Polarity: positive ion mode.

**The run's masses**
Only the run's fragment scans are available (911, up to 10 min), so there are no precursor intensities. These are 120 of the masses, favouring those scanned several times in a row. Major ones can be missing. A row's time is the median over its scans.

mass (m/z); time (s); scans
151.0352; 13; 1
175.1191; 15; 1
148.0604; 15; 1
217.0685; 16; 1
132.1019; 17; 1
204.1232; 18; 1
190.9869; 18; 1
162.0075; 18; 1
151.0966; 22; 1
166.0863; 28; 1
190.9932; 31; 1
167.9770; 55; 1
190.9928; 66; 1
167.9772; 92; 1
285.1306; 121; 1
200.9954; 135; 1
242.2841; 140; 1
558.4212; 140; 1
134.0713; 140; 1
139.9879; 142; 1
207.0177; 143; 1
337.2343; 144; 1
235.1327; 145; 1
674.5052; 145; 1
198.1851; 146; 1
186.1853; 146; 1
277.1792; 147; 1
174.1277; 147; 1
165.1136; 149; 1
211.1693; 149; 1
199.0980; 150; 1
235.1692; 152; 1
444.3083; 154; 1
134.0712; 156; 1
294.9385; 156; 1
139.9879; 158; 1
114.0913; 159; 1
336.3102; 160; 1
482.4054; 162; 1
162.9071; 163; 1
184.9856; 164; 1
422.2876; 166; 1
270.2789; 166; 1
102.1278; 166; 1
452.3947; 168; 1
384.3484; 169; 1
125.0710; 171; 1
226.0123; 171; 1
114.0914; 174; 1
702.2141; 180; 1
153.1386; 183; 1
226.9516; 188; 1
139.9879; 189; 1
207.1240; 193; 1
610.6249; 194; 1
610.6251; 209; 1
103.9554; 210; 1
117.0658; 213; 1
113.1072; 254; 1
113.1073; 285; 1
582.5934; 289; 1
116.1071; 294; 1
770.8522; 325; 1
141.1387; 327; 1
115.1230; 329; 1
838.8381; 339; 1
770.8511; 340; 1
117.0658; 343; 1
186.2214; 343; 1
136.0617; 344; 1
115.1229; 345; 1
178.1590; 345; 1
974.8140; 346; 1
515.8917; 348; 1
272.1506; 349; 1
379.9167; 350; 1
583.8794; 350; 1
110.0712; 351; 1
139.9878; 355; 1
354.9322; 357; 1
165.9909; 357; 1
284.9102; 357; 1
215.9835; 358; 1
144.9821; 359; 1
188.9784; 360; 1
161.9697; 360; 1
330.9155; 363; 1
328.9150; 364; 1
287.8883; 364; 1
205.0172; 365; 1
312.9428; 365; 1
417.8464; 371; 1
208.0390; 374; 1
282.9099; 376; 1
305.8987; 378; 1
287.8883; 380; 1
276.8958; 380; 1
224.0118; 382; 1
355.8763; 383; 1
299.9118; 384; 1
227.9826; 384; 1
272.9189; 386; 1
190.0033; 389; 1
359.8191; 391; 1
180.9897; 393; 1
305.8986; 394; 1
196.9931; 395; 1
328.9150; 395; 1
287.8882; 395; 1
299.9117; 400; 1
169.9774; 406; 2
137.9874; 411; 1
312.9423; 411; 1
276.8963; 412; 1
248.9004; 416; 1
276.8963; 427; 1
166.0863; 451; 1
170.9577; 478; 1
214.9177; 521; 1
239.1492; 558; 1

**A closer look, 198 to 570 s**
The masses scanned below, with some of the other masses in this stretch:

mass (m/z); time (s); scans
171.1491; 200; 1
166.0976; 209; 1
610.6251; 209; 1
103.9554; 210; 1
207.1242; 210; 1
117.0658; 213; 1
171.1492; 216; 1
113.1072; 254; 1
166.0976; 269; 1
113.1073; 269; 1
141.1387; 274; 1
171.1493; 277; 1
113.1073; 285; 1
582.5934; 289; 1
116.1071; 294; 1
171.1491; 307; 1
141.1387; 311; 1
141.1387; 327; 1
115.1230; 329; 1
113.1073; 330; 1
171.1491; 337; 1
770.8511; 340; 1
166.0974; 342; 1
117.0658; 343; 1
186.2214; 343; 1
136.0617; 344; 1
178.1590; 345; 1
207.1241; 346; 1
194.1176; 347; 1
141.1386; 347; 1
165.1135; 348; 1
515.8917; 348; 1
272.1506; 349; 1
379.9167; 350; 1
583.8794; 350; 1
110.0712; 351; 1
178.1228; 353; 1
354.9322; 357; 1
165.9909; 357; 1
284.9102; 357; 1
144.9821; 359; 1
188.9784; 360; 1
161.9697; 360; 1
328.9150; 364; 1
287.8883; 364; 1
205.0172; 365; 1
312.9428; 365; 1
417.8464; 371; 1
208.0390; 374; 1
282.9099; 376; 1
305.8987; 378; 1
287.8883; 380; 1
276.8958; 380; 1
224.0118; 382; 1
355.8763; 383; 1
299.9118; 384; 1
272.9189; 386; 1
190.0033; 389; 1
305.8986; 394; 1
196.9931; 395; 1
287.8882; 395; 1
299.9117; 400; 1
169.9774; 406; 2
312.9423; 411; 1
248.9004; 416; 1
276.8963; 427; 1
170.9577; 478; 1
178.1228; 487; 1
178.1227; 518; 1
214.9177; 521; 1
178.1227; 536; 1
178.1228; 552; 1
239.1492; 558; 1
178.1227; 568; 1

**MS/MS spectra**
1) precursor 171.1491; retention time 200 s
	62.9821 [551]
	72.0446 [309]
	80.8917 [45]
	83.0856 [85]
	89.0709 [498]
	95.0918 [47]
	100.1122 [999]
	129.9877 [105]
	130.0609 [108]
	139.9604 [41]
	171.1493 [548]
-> Ion C9H19N2O+, likely [M+H]+ of C9H18N2O; structure open. Confidence 0.93.
Peaks:
  72.0446 = C3H6NO+
  83.0856 = C6H11+
  89.0709 = C3H9N2O+
  100.1122 = C6H14N+
  171.1493 = precursor

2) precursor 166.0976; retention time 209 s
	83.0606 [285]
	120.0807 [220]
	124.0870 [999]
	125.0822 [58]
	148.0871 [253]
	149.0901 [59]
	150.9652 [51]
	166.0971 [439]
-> Ion C8H12N3O+, likely [M+H]+ of C8H11N3O; structure open. Confidence 0.97.
Peaks:
  83.0606 = C4H7N2+
  124.0870 = C6H10N3+
  148.0871 = C8H10N3+
  166.0971 = precursor

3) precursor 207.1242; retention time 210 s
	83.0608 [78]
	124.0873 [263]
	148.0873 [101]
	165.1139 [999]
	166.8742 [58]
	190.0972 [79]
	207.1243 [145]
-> Ion formula C10H15N4O+; adduct and structure open. Confidence 1.00.
Peaks:
  83.0608 = C4H7N2+
  124.0873 = C6H10N3+
  148.0873 = C8H10N3+
  165.1139 = C8H13N4+
  190.0972 = C10H12N3O+
  207.1243 = precursor

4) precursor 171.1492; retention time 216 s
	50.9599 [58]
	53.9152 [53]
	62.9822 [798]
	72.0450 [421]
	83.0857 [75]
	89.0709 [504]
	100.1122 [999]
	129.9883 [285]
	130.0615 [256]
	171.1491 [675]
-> Ion C9H19N2O+, likely [M+H]+ of C9H18N2O; structure open. Confidence 0.93.
Peaks:
  72.0450 = C3H6NO+
  83.0857 = C6H11+
  89.0709 = C3H9N2O+
  100.1122 = C6H14N+
  171.1491 = precursor

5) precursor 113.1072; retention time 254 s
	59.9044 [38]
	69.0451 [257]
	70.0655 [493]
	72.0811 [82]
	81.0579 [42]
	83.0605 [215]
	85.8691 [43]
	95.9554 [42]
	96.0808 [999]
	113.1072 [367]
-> Ion C6H13N2+, likely [M+H]+ of C6H12N2; structure open. Confidence 0.96.
Peaks:
  69.0451 = C3H5N2+
  70.0655 = C4H8N+
  72.0811 = C4H10N+
  83.0605 = C4H7N2+
  96.0808 = C6H10N+
  113.1072 = precursor
Structure candidates for C6H12N2 [M+H]+, most likely first:
  2,4,5-trimethyl-2,3-dihydro-1H-imidazole, CC1=C(C)NC(C)N1, p=0.06
  5,6-dimethyl-1,2,3,6-tetrahydropyrazine, CC1=NCCNC1C, p=0.06
  other, p=0.88

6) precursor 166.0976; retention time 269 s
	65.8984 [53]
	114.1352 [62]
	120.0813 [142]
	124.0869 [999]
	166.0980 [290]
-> Ion C8H12N3O+, likely [M+H]+ of C8H11N3O; structure open. Confidence 0.93.
Peaks:
  124.0869 = C6H10N3+
  166.0980 = precursor
Structure candidates for C8H11N3O [M+H]+, most likely first:
  CC(=O)Nc1ccc(C)c(N)n1 (in silico), p=0.07
  CC(=O)Nc1nc(N)ccc1C (in silico), p=0.03
  other, p=0.90

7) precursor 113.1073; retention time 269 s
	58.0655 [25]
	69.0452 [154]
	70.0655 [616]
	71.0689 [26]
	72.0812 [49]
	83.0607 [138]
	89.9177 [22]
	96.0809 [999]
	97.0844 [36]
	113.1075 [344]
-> Ion C6H13N2+, likely [M+H]+ of C6H12N2; structure open. Confidence 0.96.
Peaks:
  69.0452 = C3H5N2+
  70.0655 = C4H8N+
  72.0812 = C4H10N+
  83.0607 = C4H7N2+
  96.0809 = C6H10N+
  113.1075 = precursor
Structure candidates for C6H12N2 [M+H]+, most likely first:
  2,4,5-trimethyl-2,3-dihydro-1H-imidazole, CC1=C(C)NC(C)N1, p=0.06
  5,6-dimethyl-1,2,3,6-tetrahydropyrazine, CC1=NCCNC1C, p=0.06
  other, p=0.88

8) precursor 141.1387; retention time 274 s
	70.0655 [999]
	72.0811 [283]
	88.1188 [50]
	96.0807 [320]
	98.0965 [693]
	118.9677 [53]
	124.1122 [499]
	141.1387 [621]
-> Ion C8H17N2+, likely [M+H]+ of C8H16N2; structure open. Confidence 0.71.
Peaks:
  70.0655 = C4H8N+
  72.0811 = C4H10N+
  96.0807 = C6H10N+
  98.0965 = C6H12N+
  124.1122 = C8H14N+
  141.1387 = precursor

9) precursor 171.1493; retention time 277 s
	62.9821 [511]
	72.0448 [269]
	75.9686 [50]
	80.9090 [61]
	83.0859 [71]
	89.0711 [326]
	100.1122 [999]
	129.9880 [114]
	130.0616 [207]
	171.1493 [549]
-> Ion C9H19N2O+, likely [M+H]+ of C9H18N2O; structure open. Confidence 0.93.
Peaks:
  72.0448 = C3H6NO+
  83.0859 = C6H11+
  89.0711 = C3H9N2O+
  100.1122 = C6H14N+
  171.1493 = precursor

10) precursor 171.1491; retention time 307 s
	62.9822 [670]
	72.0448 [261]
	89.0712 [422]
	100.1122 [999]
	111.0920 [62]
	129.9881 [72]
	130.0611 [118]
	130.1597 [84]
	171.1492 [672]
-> Ion C9H19N2O+, likely [M+H]+ of C9H18N2O; structure open. Confidence 0.92.
Peaks:
  72.0448 = C3H6NO+
  89.0712 = C3H9N2O+
  100.1122 = C6H14N+
  111.0920 = C6H11N2+
  171.1492 = precursor

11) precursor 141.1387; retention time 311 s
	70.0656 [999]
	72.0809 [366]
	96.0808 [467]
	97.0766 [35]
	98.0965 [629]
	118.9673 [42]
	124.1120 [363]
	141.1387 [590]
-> Ion C8H17N2+, likely [M+H]+ of C8H16N2; structure open. Confidence 0.71.
Peaks:
  70.0656 = C4H8N+
  72.0809 = C4H10N+
  96.0808 = C6H10N+
  98.0965 = C6H12N+
  124.1120 = C8H14N+
  141.1387 = precursor

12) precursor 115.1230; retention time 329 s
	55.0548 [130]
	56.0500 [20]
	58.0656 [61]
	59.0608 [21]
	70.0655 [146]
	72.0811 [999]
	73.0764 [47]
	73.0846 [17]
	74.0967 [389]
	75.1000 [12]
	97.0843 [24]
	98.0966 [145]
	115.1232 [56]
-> Ion formula C6H15N2+; adduct and structure open. Confidence 1.00.
Peaks:
  55.0548 = C4H7+
  58.0656 = C3H8N+
  70.0655 = C4H8N+
  72.0811 = C4H10N+
  73.0764 = C3H9N2+
  74.0967 = C4H12N+
  98.0966 = C6H12N+
  115.1232 = precursor

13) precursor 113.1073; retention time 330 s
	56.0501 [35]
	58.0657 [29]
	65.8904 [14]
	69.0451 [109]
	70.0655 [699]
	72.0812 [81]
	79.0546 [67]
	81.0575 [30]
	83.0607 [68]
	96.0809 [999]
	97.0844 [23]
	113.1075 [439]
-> Ion C6H13N2+, likely [M+H]+ of C6H12N2; structure open. Confidence 0.96.
Peaks:
  69.0451 = C3H5N2+
  70.0655 = C4H8N+
  72.0812 = C4H10N+
  83.0607 = C4H7N2+
  96.0809 = C6H10N+
  113.1075 = precursor
Structure candidates for C6H12N2 [M+H]+, most likely first:
  2,4,5-trimethyl-2,3-dihydro-1H-imidazole, CC1=C(C)NC(C)N1, p=0.06
  5,6-dimethyl-1,2,3,6-tetrahydropyrazine, CC1=NCCNC1C, p=0.06
  other, p=0.88

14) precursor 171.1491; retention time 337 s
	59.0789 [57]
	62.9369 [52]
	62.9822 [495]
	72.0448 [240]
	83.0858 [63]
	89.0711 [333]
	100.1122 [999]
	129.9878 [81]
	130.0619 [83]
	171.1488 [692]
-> Ion C9H19N2O+, likely [M+H]+ of C9H18N2O; structure open. Confidence 0.93.
Peaks:
  72.0448 = C3H6NO+
  83.0858 = C6H11+
  89.0711 = C3H9N2O+
  100.1122 = C6H14N+
  171.1488 = precursor

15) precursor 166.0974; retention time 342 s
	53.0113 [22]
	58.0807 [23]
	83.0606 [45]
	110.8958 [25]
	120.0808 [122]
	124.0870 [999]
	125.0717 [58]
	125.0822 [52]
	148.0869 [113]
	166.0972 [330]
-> Ion C8H12N3O+, likely [M+H]+ of C8H11N3O; structure open. Confidence 0.86.
Peaks:
  83.0606 = C4H7N2+
  124.0870 = C6H10N3+
  125.0717 = C6H9N2O+
  148.0869 = C8H10N3+
  166.0972 = precursor
Structure candidates for C8H11N3O [M+H]+, most likely first:
  N-(2,5-dimethylpyrimidin-4-yl)acetamide, CC(=O)Nc1nc(C)ncc1C (in silico), p=0.09
  CC(=O)Nc1cnc(C)nc1C (in silico), p=0.04
  CC(=O)Nc1nc(C)cnc1C (in silico), p=0.04
  other, p=0.83

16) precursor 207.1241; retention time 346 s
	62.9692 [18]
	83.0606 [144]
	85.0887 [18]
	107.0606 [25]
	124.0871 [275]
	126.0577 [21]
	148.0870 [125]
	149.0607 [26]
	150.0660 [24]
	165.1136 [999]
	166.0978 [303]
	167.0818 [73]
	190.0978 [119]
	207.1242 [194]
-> Ion formula C10H15N4O+; adduct and structure open. Confidence 1.00.
Peaks:
  83.0606 = C4H7N2+
  124.0871 = C6H10N3+
  148.0870 = C8H10N3+
  165.1136 = C8H13N4+
  166.0978 = C8H12N3O+
  190.0978 = C10H12N3O+
  207.1242 = precursor

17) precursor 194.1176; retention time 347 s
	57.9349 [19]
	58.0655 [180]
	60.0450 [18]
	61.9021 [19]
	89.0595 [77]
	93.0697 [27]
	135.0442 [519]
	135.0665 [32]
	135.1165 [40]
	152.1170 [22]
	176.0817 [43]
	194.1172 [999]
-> Ion formula C11H16NO2+; adduct and structure open. Confidence 0.99.
Peaks:
  58.0655 = C3H8N+
  93.0697 = C7H9+
  135.0442 = C8H7O2+
  135.1165 = C10H15+
  194.1172 = precursor
Structure candidates, most likely first:
  (3-carboxyphenyl)methyl-trimethylazanium, C[N+](C)(C)Cc1cccc(C(=O)O)c1 as [M]+, p=0.22
  (4-carboxyphenyl)methyl-trimethylazanium, C[N+](C)(C)Cc1ccc(C(=O)O)cc1 as [M]+, p=0.17
  1,3-Benzodioxolylbutanamine, CCC(N)Cc1ccc2c(c1)OCO2 as [M+H]+, p=0.11
  C[N+](C)(C)CC(=O)c1ccc(O)cc1 as [M]+ (in silico), p=0.03
  other, p=0.47

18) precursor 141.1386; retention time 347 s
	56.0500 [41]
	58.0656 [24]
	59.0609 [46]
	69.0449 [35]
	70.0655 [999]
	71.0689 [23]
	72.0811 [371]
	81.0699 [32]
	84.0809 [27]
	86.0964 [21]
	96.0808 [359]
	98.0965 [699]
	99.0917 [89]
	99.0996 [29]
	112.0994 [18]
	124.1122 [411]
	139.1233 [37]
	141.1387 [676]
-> Ion C8H17N2+, likely [M+H]+ of C8H16N2; structure open. Confidence 0.72.
Peaks:
  56.0500 = C3H6N+
  59.0609 = C2H7N2+
  70.0655 = C4H8N+
  72.0811 = C4H10N+
  96.0808 = C6H10N+
  98.0965 = C6H12N+
  99.0917 = C5H11N2+
  124.1122 = C8H14N+
  141.1387 = precursor

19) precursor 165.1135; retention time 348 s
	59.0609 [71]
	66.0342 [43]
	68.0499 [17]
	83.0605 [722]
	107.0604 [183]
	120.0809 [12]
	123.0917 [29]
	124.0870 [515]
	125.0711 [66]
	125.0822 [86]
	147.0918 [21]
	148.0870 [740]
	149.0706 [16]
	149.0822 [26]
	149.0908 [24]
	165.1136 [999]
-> Ion formula C8H13N4+; adduct and structure open. Confidence 1.00.
Peaks:
  59.0609 = C2H7N2+
  66.0342 = C4H4N+
  83.0605 = C4H7N2+
  107.0604 = C6H7N2+
  124.0870 = C6H10N3+
  125.0822 = C5H9N4+
  148.0870 = C8H10N3+
  165.1136 = precursor

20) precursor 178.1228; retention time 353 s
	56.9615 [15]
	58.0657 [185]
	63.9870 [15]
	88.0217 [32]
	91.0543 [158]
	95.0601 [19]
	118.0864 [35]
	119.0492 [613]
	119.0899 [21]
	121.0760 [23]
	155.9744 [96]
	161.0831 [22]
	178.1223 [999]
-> Ion formula C11H16NO+; adduct and structure open. Confidence 1.00.
Peaks:
  58.0657 = C3H8N+
  91.0543 = C7H7+
  119.0492 = C8H7O+
  178.1223 = precursor
Structure candidates for C11H16NO [M]+, most likely first:
  (3-formylphenyl)methyl-trimethylazanium, C[N+](C)(C)Cc1cccc(C=O)c1, p=0.34
  (2-formylphenyl)methyl-trimethylazanium, C[N+](C)(C)Cc1ccccc1C=O, p=0.27
  trimethyl(phenacyl)azanium, C[N+](C)(C)CC(=O)c1ccccc1, p=0.16
  (4-formylphenyl)methyl-trimethylazanium, C[N+](C)(C)Cc1ccc(C=O)cc1, p=0.04
  other, p=0.19

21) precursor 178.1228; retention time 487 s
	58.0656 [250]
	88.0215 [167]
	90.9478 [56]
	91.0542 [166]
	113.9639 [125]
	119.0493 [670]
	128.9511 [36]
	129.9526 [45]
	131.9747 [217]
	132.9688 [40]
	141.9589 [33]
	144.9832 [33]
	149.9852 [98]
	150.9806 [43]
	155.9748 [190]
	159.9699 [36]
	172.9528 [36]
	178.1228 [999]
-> Ion formula C11H16NO+; adduct and structure open. Confidence 0.99.
Peaks:
  58.0656 = C3H8N+
  91.0542 = C7H7+
  119.0493 = C8H7O+
  178.1228 = precursor

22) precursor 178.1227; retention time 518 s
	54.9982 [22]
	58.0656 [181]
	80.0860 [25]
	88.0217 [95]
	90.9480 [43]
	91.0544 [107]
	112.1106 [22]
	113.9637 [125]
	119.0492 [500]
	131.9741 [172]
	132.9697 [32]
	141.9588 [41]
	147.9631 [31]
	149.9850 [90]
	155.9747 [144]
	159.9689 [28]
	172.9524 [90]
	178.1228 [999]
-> Ion formula C11H16NO+; adduct and structure open. Confidence 0.99.
Peaks:
  58.0656 = C3H8N+
  91.0544 = C7H7+
  119.0492 = C8H7O+
  178.1228 = precursor

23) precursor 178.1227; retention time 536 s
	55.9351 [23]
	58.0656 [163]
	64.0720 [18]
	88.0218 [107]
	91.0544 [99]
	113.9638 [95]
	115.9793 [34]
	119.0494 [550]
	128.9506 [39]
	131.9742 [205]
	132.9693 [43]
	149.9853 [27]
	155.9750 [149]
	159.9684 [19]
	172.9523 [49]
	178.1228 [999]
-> Ion formula C11H16NO+; adduct and structure open. Confidence 0.99.
Peaks:
  58.0656 = C3H8N+
  91.0544 = C7H7+
  119.0494 = C8H7O+
  178.1228 = precursor

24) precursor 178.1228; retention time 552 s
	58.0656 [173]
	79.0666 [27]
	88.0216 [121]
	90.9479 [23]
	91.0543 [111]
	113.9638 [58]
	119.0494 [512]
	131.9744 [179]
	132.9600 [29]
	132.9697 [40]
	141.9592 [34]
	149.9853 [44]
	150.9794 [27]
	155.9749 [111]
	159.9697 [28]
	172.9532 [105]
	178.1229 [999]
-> Ion formula C11H16NO+; adduct and structure open. Confidence 0.99.
Peaks:
  58.0656 = C3H8N+
  91.0543 = C7H7+
  119.0494 = C8H7O+
  178.1229 = precursor

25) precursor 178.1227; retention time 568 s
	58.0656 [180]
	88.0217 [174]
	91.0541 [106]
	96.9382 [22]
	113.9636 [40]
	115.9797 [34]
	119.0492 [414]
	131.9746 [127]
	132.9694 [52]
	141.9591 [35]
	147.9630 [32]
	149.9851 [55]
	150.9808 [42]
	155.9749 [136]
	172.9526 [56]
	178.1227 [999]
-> Ion formula C11H16NO+; adduct and structure open. Confidence 0.97.
Peaks:
  58.0656 = C3H8N+
  91.0541 = C7H7+
  119.0492 = C8H7O+
  178.1227 = precursor
Structure candidates for C11H16NO [M]+, most likely first:
  (2-formylphenyl)methyl-trimethylazanium, C[N+](C)(C)Cc1ccccc1C=O, p=0.29
  (3-formylphenyl)methyl-trimethylazanium, C[N+](C)(C)Cc1cccc(C=O)c1, p=0.23
  trimethyl(phenacyl)azanium, C[N+](C)(C)CC(=O)c1ccccc1, p=0.12
  (4-formylphenyl)methyl-trimethylazanium, C[N+](C)(C)Cc1ccc(C=O)cc1, p=0.04
  other, p=0.32

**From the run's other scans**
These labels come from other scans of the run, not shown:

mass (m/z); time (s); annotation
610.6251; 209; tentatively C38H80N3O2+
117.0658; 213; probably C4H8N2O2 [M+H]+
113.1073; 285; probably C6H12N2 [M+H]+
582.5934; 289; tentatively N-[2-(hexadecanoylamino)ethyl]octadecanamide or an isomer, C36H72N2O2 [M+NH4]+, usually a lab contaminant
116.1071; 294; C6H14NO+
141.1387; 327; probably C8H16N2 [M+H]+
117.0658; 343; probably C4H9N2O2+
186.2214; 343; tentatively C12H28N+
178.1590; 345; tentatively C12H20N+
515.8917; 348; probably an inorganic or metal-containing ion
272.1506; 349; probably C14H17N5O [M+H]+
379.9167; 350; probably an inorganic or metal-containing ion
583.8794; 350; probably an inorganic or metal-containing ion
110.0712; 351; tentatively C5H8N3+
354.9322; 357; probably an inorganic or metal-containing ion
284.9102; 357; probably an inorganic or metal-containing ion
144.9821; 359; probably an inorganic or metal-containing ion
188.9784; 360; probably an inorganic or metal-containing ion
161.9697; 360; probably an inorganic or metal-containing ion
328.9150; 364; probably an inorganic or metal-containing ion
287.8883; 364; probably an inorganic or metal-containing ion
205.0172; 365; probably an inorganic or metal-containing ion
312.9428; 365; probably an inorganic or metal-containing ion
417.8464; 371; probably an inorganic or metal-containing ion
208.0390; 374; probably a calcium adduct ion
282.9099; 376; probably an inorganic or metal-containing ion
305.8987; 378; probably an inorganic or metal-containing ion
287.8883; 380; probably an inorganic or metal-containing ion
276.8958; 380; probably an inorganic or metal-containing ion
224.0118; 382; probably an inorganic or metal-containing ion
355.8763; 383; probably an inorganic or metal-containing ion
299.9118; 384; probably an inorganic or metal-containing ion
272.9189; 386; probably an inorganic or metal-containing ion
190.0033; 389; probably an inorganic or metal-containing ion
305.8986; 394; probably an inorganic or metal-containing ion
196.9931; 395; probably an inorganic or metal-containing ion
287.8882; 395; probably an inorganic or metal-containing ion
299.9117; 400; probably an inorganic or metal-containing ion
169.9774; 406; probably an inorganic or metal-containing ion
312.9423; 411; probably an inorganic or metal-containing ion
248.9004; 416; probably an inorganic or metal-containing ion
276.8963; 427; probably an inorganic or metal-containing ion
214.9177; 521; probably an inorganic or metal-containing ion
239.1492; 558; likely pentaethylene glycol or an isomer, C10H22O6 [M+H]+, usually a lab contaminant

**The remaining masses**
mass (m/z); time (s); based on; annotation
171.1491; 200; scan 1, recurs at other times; probably C9H18N2O [M+H]+ (perhaps background, or a peak's tail)
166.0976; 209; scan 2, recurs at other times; probably C8H11N3O [M+H]+ (perhaps background, or a peak's tail)
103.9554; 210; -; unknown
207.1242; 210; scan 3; C10H15N4O+
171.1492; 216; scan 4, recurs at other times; probably C9H18N2O [M+H]+ (perhaps background, or a peak's tail)
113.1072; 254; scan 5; probably C6H12N2 [M+H]+
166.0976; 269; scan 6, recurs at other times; probably C8H11N3O [M+H]+ (perhaps background, or a peak's tail)
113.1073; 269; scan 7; probably C6H12N2 [M+H]+
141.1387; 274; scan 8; probably C8H16N2 [M+H]+
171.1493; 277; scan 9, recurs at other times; probably C9H18N2O [M+H]+ (perhaps background, or a peak's tail)
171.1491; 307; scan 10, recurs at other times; probably C9H18N2O [M+H]+ (perhaps background, or a peak's tail)
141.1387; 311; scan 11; probably C8H16N2 [M+H]+
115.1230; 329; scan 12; C6H15N2+
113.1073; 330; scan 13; probably C6H12N2 [M+H]+
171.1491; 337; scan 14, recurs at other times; probably C9H18N2O [M+H]+ (perhaps background, or a peak's tail)
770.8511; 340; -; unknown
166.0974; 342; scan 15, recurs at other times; probably C8H11N3O [M+H]+ (perhaps background, or a peak's tail)
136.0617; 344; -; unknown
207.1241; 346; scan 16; C10H15N4O+
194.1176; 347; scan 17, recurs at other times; C11H16NO2+ (perhaps background, or a peak's tail)
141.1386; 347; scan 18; probably C8H16N2 [M+H]+
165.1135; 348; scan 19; C8H13N4+
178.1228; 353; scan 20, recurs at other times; C11H16NO+ (perhaps background, or a peak's tail)
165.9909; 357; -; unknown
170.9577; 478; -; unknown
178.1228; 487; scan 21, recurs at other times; C11H16NO+ (perhaps background, or a peak's tail)
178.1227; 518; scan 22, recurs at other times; C11H16NO+ (perhaps background, or a peak's tail)
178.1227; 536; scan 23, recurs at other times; C11H16NO+ (perhaps background, or a peak's tail)
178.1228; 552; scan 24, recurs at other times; C11H16NO+ (perhaps background, or a peak's tail)
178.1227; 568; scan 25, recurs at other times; C11H16NO+ (perhaps background, or a peak's tail)